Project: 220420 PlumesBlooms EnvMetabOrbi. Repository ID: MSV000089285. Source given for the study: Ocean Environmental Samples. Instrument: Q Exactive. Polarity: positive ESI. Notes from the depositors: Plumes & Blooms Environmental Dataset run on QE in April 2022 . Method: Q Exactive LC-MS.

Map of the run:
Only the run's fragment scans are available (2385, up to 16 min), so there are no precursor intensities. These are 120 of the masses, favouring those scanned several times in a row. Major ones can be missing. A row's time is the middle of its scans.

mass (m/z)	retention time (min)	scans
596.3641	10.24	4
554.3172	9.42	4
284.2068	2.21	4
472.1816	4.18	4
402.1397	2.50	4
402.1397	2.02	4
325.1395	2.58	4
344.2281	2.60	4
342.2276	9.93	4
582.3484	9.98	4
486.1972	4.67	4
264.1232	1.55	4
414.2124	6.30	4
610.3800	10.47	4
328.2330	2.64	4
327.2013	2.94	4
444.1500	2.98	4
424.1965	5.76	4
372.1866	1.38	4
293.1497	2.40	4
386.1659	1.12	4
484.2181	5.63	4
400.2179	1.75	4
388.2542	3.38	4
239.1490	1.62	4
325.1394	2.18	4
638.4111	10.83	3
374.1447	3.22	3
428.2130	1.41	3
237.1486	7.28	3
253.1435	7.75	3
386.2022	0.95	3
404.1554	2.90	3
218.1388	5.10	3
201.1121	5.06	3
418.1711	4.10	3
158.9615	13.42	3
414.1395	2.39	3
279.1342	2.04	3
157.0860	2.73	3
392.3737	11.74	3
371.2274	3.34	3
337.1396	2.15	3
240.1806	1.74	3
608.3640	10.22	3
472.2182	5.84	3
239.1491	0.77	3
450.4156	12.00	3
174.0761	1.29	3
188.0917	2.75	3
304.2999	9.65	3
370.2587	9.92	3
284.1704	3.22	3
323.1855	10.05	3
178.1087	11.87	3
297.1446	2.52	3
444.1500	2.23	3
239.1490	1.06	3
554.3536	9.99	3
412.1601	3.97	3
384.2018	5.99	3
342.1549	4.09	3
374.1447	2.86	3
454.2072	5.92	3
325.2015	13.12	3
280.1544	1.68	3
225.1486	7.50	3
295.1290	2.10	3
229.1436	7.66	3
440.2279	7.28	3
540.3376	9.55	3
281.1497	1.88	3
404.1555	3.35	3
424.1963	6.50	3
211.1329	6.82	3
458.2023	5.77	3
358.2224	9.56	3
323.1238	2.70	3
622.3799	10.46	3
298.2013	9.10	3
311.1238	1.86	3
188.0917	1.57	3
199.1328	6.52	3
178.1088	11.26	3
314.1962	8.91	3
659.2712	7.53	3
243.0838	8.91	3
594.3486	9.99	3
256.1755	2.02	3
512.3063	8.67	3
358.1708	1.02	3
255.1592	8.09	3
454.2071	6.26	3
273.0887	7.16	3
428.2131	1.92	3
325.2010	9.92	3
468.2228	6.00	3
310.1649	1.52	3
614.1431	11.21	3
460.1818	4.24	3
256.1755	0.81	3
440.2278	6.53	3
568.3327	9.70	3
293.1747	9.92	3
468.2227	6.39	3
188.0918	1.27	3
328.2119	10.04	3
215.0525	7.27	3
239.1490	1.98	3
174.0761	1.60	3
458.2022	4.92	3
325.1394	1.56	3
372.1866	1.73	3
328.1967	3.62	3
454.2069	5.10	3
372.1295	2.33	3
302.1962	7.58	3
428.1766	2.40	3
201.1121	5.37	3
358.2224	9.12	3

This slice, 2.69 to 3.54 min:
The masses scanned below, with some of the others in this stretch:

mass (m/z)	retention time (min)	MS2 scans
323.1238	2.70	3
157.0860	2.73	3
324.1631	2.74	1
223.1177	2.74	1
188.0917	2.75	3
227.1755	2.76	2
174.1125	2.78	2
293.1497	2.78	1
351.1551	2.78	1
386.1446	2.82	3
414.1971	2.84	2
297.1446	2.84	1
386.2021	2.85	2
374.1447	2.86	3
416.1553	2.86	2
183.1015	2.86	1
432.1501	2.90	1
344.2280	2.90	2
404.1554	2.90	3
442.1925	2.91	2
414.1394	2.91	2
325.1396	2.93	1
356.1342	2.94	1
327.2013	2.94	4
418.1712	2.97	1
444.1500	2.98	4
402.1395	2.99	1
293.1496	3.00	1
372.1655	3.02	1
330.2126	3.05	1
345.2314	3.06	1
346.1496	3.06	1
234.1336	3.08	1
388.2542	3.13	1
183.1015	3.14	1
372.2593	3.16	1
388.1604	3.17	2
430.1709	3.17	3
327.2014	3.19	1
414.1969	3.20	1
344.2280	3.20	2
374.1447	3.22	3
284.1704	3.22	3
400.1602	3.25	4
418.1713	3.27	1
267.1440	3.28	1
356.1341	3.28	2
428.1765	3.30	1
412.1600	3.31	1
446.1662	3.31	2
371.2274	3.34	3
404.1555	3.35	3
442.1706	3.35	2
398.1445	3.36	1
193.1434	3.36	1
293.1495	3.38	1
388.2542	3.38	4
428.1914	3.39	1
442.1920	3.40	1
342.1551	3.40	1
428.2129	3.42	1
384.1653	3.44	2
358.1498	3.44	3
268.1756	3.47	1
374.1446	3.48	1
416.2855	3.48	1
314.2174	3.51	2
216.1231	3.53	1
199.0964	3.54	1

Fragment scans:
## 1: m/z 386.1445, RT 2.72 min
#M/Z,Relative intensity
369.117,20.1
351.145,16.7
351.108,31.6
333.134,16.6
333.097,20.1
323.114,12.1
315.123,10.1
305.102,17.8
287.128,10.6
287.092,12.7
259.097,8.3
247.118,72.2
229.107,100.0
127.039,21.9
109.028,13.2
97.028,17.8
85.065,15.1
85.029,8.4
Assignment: Fragments: 247.118 C11H19O6+, 229.107 C11H17O5+. The ion is C17H24NO9+.

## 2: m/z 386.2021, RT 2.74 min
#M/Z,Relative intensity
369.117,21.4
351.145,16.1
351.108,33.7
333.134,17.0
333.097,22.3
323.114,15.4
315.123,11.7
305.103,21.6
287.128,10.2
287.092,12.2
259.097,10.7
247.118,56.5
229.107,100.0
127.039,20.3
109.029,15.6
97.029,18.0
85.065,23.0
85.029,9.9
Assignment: Fragments with one fitting formula: 127.039 C6H7O3+, 109.029 C6H5O2+, 97.029 C5H5O2+, 85.065 C5H9O+, 85.029 C4H5O2+.

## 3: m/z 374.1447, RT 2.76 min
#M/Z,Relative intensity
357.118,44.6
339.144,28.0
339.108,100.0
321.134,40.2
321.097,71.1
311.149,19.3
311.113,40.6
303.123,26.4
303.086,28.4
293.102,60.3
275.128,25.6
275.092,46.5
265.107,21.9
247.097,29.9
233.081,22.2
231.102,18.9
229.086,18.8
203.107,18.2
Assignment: The ion is C16H24NO9+.

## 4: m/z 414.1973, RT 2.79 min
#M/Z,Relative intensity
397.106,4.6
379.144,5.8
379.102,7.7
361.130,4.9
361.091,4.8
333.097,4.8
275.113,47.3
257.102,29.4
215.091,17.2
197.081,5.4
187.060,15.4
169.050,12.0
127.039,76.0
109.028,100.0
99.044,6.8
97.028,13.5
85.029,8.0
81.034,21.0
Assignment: C16H32NO11+; most likely C16H28O11 as [M+NH4]+. No structure assigned. Class: Saccharolipids.

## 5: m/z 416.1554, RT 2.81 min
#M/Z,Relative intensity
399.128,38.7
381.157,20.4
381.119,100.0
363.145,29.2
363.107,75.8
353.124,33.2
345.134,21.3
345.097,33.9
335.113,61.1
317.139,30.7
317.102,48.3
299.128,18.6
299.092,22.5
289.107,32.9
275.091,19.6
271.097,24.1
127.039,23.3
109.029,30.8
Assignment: C18H26NO10+; most likely C18H22O10 as [M+NH4]+. No structure assigned.

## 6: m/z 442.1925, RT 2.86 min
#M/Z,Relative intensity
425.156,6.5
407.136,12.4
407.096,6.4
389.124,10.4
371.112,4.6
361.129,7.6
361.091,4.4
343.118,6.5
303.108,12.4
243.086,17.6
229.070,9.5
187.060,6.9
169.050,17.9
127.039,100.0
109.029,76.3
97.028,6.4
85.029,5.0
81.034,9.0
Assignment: Assigned product ions: 243.086 C11H15O6+, 187.060 C8H11O5+, 169.050 C8H9O4+, 127.039 C6H7O3+, 109.029 C6H5O2+, 81.034 C5H5O+. C17H32NO12+; most likely C17H28O12 as [M+NH4]+. No structure assigned.

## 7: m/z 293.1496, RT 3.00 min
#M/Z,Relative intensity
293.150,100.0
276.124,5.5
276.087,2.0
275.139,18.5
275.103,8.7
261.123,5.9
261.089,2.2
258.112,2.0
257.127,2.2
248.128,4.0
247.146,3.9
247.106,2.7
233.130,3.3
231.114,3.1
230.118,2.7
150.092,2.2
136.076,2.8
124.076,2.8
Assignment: Fragment formulas: 276.124 C15H18NO4+, 275.139 C15H19N2O3+, 261.123 C14H17N2O3+. The ion is C15H21N2O4+.

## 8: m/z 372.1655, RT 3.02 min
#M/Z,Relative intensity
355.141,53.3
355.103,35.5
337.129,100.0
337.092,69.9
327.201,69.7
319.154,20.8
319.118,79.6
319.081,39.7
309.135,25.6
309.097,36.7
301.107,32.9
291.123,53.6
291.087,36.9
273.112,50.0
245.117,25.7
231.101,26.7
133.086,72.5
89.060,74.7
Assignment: C17H26NO8+; most likely C17H22O8 as [M+NH4]+. No structure assigned.

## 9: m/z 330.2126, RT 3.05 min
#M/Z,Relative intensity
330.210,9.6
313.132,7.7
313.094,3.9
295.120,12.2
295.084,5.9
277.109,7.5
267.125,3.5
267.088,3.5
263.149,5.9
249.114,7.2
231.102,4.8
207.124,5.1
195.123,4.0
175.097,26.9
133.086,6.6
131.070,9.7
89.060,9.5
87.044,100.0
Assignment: The ion is C13H32NO8+. Another ion of the same compound would help confirm this.

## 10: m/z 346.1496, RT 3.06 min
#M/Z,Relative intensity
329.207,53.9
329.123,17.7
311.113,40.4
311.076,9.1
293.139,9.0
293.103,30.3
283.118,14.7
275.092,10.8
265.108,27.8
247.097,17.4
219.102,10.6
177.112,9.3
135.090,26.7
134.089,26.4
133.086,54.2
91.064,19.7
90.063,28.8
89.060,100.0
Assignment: Fragment formulas: 311.113 C15H19O7+, 293.103 C15H17O6+, 133.086 C6H13O3+, 89.060 C4H9O2+. C15H24NO8+; most likely C15H20O8 as [M+NH4]+. No structure assigned.

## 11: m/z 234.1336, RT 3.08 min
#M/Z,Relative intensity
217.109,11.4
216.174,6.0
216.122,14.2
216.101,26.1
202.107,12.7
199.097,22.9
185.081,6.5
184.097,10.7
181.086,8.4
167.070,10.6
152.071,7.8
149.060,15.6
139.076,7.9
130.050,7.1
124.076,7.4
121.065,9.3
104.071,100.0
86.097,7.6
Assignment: C10H20NO5+; most likely C10H19NO5 as [M+H]+. No structure assigned. Class: Carboxylic acids and derivatives.
Candidates for C10H19NO5 [M+H]+, with the chance of each: Methyl pantothenate, COC(=O)CCNC(=O)C(O)C(C)(C)CO, p=49%; other, p=51%

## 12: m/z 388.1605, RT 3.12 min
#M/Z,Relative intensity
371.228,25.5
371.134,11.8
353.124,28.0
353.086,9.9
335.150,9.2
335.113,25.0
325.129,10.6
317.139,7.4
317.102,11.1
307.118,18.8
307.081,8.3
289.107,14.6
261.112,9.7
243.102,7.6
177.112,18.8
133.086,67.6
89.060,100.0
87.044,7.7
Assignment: C17H26NO9+; most likely C17H22O9 as [M+NH4]+. No structure assigned.

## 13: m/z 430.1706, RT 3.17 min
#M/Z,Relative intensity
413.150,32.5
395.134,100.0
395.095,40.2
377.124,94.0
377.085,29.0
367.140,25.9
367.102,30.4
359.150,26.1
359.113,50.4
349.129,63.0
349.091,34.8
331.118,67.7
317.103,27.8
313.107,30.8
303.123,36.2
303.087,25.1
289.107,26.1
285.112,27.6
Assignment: C19H28NO10+; most likely C19H24O10 as [M+NH4]+. No structure assigned.

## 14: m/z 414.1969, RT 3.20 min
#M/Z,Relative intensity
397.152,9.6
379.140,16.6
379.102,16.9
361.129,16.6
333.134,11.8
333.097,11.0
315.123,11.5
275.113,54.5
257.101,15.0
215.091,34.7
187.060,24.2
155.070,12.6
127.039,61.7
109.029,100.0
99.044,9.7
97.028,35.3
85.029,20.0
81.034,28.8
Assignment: Assigned ions: 127.039 C6H7O3+, 109.029 C6H5O2+. C16H32NO11+; most likely C16H28O11 as [M+NH4]+. No structure assigned.

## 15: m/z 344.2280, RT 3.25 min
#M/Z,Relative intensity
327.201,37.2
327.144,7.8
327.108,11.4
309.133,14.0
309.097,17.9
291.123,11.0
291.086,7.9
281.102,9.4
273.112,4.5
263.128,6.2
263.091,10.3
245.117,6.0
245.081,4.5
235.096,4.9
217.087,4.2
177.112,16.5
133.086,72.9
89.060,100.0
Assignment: Fragments: 327.201 C14H31O8+, 133.086 C6H13O3+, 89.060 C4H9O2+. heptaethylene glycol, OCCOCCOCCOCCOCCOCCOCCO or a close isomer (C14H30O8, [M+NH4]+).
Candidates for C14H30O8 [M+NH4]+, with the chance of each: heptaethylene glycol, OCCOCCOCCOCCOCCOCCOCCO, p=15%; other, p=85%

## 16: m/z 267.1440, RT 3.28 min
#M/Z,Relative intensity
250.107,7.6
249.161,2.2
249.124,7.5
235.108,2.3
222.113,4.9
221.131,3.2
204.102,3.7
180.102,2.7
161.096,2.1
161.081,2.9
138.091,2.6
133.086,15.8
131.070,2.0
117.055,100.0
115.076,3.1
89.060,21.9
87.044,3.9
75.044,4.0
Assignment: C11H23O7+; most likely C11H22O7 as [M+H]+. No structure assigned. Class: Carboxylic acids and derivatives.
Candidates for C11H22O7 [M+H]+, with the chance of each: COC(=O)COCCOCCOCCOCCO, p=22%; other, p=78%

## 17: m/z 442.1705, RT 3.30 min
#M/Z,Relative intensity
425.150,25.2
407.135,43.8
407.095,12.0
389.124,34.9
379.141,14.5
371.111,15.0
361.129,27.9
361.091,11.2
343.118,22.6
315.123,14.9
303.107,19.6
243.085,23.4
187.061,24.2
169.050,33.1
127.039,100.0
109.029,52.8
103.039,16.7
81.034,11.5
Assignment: Peaks explained: 127.039 C6H7O3+, 109.029 C6H5O2+. C20H28NO10+; most likely C20H24O10 as [M+NH4]+. No structure assigned.

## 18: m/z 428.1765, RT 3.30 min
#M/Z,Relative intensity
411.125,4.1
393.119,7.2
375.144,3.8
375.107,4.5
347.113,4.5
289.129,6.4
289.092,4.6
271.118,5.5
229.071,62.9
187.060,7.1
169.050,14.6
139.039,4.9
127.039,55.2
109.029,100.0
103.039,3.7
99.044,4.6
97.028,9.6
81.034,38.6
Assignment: C16H30NO12+; most likely C16H26O12 as [M+NH4]+. No structure assigned.
Candidates for C16H26O12 [M+NH4]+, with the chance of each: CC(=O)OCC1OC(OCC(O)C(O)CO)C(OC(C)=O)C(OC(C)=O)C1O, p=9%; CC(=O)OCC1OC(OCC(O)C(O)CO)C(O)C(OC(C)=O)C1OC(C)=O (in silico), p=5%; other, p=86%

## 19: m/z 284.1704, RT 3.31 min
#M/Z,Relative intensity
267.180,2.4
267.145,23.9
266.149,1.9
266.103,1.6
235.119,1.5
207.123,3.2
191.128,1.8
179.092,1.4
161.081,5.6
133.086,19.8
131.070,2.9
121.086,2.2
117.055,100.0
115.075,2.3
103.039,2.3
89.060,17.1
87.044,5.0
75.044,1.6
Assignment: Comes out with scan 16, and together they fit one molecule, C11H22O7, as [M+H]+ there and [M+NH4]+ here. Assigned ions: 267.145 C11H23O7+, 133.086 C6H13O3+, 117.055 C5H9O3+, 89.060 C4H9O2+. Tentatively COC(=O)COCCOCCOCCOCCO (C11H22O7, [M+NH4]+). Class: Carboxylic acids and derivatives.
Candidates for C11H22O7 [M+NH4]+, with the chance of each: COC(=O)COCCOCCOCCOCCO, p=69%; other, p=31%

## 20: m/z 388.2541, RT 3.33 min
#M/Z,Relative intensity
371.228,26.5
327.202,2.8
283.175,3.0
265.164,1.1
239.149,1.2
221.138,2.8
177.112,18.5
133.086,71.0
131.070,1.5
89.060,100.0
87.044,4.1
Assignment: [M+NH4]+ of C16H34O9: Octaethylene glycol, OCCOCCOCCOCCOCCOCCOCCOCCO. Class: Organooxygen compounds.
Candidates for C16H34O9 [M+NH4]+, with the chance of each: Octaethylene glycol, OCCOCCOCCOCCOCCOCCOCCOCCO, p=91%; other, p=9%

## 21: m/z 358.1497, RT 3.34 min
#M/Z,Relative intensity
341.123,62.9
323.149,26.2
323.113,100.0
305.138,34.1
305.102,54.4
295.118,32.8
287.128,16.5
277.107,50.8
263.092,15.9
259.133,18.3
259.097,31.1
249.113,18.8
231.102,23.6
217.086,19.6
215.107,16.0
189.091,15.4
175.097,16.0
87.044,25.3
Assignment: The ion is C16H24NO8+.

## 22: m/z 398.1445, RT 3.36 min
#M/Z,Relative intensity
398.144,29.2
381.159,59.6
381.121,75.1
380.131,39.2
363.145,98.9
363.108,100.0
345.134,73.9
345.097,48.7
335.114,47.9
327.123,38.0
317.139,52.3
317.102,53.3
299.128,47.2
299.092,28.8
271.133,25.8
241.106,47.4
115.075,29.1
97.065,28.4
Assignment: Assigned ions: 363.108 C18H19O8+, 345.097 C18H17O7+, 317.102 C17H17O6+, 115.075 C6H11O2+. The ion is C18H24NO9+.

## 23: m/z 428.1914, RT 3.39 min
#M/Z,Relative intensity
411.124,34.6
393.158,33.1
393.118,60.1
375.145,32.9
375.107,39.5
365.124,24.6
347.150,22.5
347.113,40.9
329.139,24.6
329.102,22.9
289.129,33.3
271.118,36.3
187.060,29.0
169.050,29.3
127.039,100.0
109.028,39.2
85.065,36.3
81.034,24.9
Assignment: C20H30NO9+; most likely C20H26O9 as [M+NH4]+. No structure assigned.

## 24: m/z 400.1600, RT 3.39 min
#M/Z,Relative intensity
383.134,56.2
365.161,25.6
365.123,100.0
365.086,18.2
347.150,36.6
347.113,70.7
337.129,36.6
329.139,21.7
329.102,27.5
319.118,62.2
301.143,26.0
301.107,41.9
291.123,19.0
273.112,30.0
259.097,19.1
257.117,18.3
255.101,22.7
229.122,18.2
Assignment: Assigned product ions: 383.134 C18H23O9+, 365.123 C18H21O8+, 347.113 C18H19O7+, 337.129 C17H21O7+, 319.118 C17H19O6+, 301.107 C17H17O5+. The ion is C18H26NO9+.

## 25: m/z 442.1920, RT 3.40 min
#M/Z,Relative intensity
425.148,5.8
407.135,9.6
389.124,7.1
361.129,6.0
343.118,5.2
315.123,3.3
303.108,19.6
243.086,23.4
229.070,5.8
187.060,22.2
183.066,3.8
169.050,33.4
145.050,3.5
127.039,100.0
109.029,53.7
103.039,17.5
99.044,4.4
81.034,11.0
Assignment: C17H32NO12+; most likely C17H28O12 as [M+NH4]+. No structure assigned.

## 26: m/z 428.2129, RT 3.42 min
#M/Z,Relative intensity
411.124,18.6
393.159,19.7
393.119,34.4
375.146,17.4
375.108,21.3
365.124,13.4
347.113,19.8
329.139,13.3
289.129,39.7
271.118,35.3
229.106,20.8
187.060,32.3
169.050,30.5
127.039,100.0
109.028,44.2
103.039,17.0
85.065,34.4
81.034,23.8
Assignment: The ion is C17H34NO11+.

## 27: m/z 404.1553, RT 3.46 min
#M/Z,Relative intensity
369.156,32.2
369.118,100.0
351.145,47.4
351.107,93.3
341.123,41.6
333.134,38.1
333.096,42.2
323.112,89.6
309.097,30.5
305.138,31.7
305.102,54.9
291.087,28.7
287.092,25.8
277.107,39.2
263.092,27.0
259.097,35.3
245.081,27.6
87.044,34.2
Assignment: Assigned product ions: 369.118 C17H21O9+, 351.107 C17H19O8+, 323.112 C16H19O7+. C17H26NO10+; most likely C17H22O10 as [M+NH4]+. No structure assigned.

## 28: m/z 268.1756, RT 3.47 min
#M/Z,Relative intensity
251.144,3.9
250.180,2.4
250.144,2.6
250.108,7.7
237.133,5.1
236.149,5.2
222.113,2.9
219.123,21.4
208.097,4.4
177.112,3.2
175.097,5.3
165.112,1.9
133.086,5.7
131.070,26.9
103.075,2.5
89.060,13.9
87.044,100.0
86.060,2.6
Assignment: Fragments: 219.123 C10H19O5+, 131.070 C6H11O3+, 89.060 C4H9O2+, 87.044 C4H7O2+. C11H26NO6+; most likely C11H22O6 as [M+NH4]+. No structure assigned.
Candidates for C11H22O6 [M+NH4]+, with the chance of each: methyl 3-[2-[2-(2-methoxyethoxy)ethoxy]ethoxy]propanoate, COCCOCCOCCOCCC(=O)OC, p=12%; other, p=88%

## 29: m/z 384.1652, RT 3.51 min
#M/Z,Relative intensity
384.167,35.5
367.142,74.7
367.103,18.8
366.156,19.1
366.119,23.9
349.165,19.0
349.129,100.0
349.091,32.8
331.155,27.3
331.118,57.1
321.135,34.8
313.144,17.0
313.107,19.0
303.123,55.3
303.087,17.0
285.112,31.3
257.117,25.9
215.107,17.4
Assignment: Fragment formulas: 349.129 C18H21O7+, 331.118 C18H19O6+, 303.123 C17H19O5+. C18H26NO8+; most likely C18H22O8 as [M+NH4]+. No structure assigned.

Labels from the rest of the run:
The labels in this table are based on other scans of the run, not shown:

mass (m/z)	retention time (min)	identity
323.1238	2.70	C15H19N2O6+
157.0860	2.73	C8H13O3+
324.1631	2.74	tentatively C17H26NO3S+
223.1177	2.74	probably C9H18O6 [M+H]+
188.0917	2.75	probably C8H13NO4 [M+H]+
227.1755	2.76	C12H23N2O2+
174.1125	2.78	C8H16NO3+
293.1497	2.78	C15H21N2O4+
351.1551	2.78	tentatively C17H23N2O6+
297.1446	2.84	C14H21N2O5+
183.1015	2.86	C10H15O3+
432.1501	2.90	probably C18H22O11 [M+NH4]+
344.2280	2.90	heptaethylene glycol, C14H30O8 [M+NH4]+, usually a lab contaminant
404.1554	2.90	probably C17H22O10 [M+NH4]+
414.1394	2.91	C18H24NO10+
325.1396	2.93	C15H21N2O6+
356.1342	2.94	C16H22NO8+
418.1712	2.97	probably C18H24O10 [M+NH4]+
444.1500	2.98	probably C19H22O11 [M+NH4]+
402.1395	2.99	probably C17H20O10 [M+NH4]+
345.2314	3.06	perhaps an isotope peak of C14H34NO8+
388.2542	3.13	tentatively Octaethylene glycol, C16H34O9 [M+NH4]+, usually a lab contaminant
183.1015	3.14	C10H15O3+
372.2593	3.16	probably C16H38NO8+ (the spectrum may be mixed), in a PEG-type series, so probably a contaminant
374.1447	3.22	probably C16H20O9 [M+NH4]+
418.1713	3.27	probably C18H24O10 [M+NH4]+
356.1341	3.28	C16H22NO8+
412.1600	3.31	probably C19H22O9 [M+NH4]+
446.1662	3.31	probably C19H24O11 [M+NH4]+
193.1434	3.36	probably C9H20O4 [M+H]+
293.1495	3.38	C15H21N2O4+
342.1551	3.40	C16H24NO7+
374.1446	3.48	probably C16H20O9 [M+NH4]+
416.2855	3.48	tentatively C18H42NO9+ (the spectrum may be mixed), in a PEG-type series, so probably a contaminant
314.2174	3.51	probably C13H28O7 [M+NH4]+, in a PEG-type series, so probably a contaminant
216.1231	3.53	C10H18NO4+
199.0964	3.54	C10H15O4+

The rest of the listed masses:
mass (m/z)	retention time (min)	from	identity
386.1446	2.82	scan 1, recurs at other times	C17H24NO9+ (perhaps background, or a peak's tail)
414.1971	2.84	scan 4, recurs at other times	probably C16H28O11 [M+NH4]+ (perhaps background, or a peak's tail)
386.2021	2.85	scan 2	not assigned
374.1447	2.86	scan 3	C16H24NO9+
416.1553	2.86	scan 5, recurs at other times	probably C18H22O10 [M+NH4]+ (perhaps background, or a peak's tail)
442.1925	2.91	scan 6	probably C17H28O12 [M+NH4]+
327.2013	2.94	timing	probably [M+H]+ of the molecule that gives 344.2280 (heptaethylene glycol), usually a lab contaminant
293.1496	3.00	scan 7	C15H21N2O4+
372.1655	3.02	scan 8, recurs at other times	probably C17H22O8 [M+NH4]+ (perhaps background, or a peak's tail)
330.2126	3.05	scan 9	probably C13H32NO8+
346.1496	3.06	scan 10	probably C15H20O8 [M+NH4]+
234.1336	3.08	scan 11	probably C10H19NO5 [M+H]+
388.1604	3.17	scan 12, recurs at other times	probably C17H22O9 [M+NH4]+ (perhaps background, or a peak's tail)
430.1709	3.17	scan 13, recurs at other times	probably C19H24O10 [M+NH4]+ (perhaps background, or a peak's tail)
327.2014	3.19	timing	probably [M+H]+ of the molecule that gives 344.2280 (heptaethylene glycol or an isomer), usually a lab contaminant
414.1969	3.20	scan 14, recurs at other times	probably C16H28O11 [M+NH4]+ (perhaps background, or a peak's tail)
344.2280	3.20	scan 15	heptaethylene glycol or an isomer, C14H30O8 [M+NH4]+, usually a lab contaminant
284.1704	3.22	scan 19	tentatively COC(=O)COCCOCCOCCOCCO, C11H22O7 [M+NH4]+, usually a lab contaminant
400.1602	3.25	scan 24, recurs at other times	C18H26NO9+ (perhaps background, or a peak's tail)
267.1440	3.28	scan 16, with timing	probably [M+H]+ of the molecule that gives 284.1704 (tentatively COC(=O)COCCOCCOCCOCCO), usually a lab contaminant
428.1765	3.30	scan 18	probably C16H26O12 [M+NH4]+
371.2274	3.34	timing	probably [M+H]+ of the molecule that gives 388.2542 (Octaethylene glycol), usually a lab contaminant
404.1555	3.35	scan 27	probably C17H22O10 [M+NH4]+
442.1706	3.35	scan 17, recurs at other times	probably C20H24O10 [M+NH4]+ (perhaps background, or a peak's tail)
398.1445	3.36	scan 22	C18H24NO9+
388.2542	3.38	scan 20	Octaethylene glycol, C16H34O9 [M+NH4]+, usually a lab contaminant
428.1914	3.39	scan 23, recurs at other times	probably C20H26O9 [M+NH4]+ (perhaps background, or a peak's tail)
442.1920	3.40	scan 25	probably C17H28O12 [M+NH4]+
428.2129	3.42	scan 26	probably C17H34NO11+
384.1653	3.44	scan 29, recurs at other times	probably C18H22O8 [M+NH4]+ (perhaps background, or a peak's tail)
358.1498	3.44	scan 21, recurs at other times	C16H24NO8+ (perhaps background, or a peak's tail)
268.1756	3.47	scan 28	probably C11H22O6 [M+NH4]+

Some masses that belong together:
- At 2.90 min, 2 masses probably come from one molecule, heptaethylene glycol (C14H30O8), usually a lab contaminant: 344.2280 [M+NH4]+ and 327.2013 [M+H]+.
- At 3.20 min, 2 masses probably come from one molecule, heptaethylene glycol or an isomer (C14H30O8), usually a lab contaminant: 344.2280 [M+NH4]+ and 327.2014 [M+H]+.
- At 3.22 min, 2 masses probably come from one molecule, tentatively COC(=O)COCCOCCOCCOCCO (C11H22O7), usually a lab contaminant: 284.1704 [M+NH4]+ and 267.1440 [M+H]+.
- At 3.38 min, 2 masses probably come from one molecule, Octaethylene glycol (C16H34O9), usually a lab contaminant: 388.2542 [M+NH4]+ and 371.2274 [M+H]+.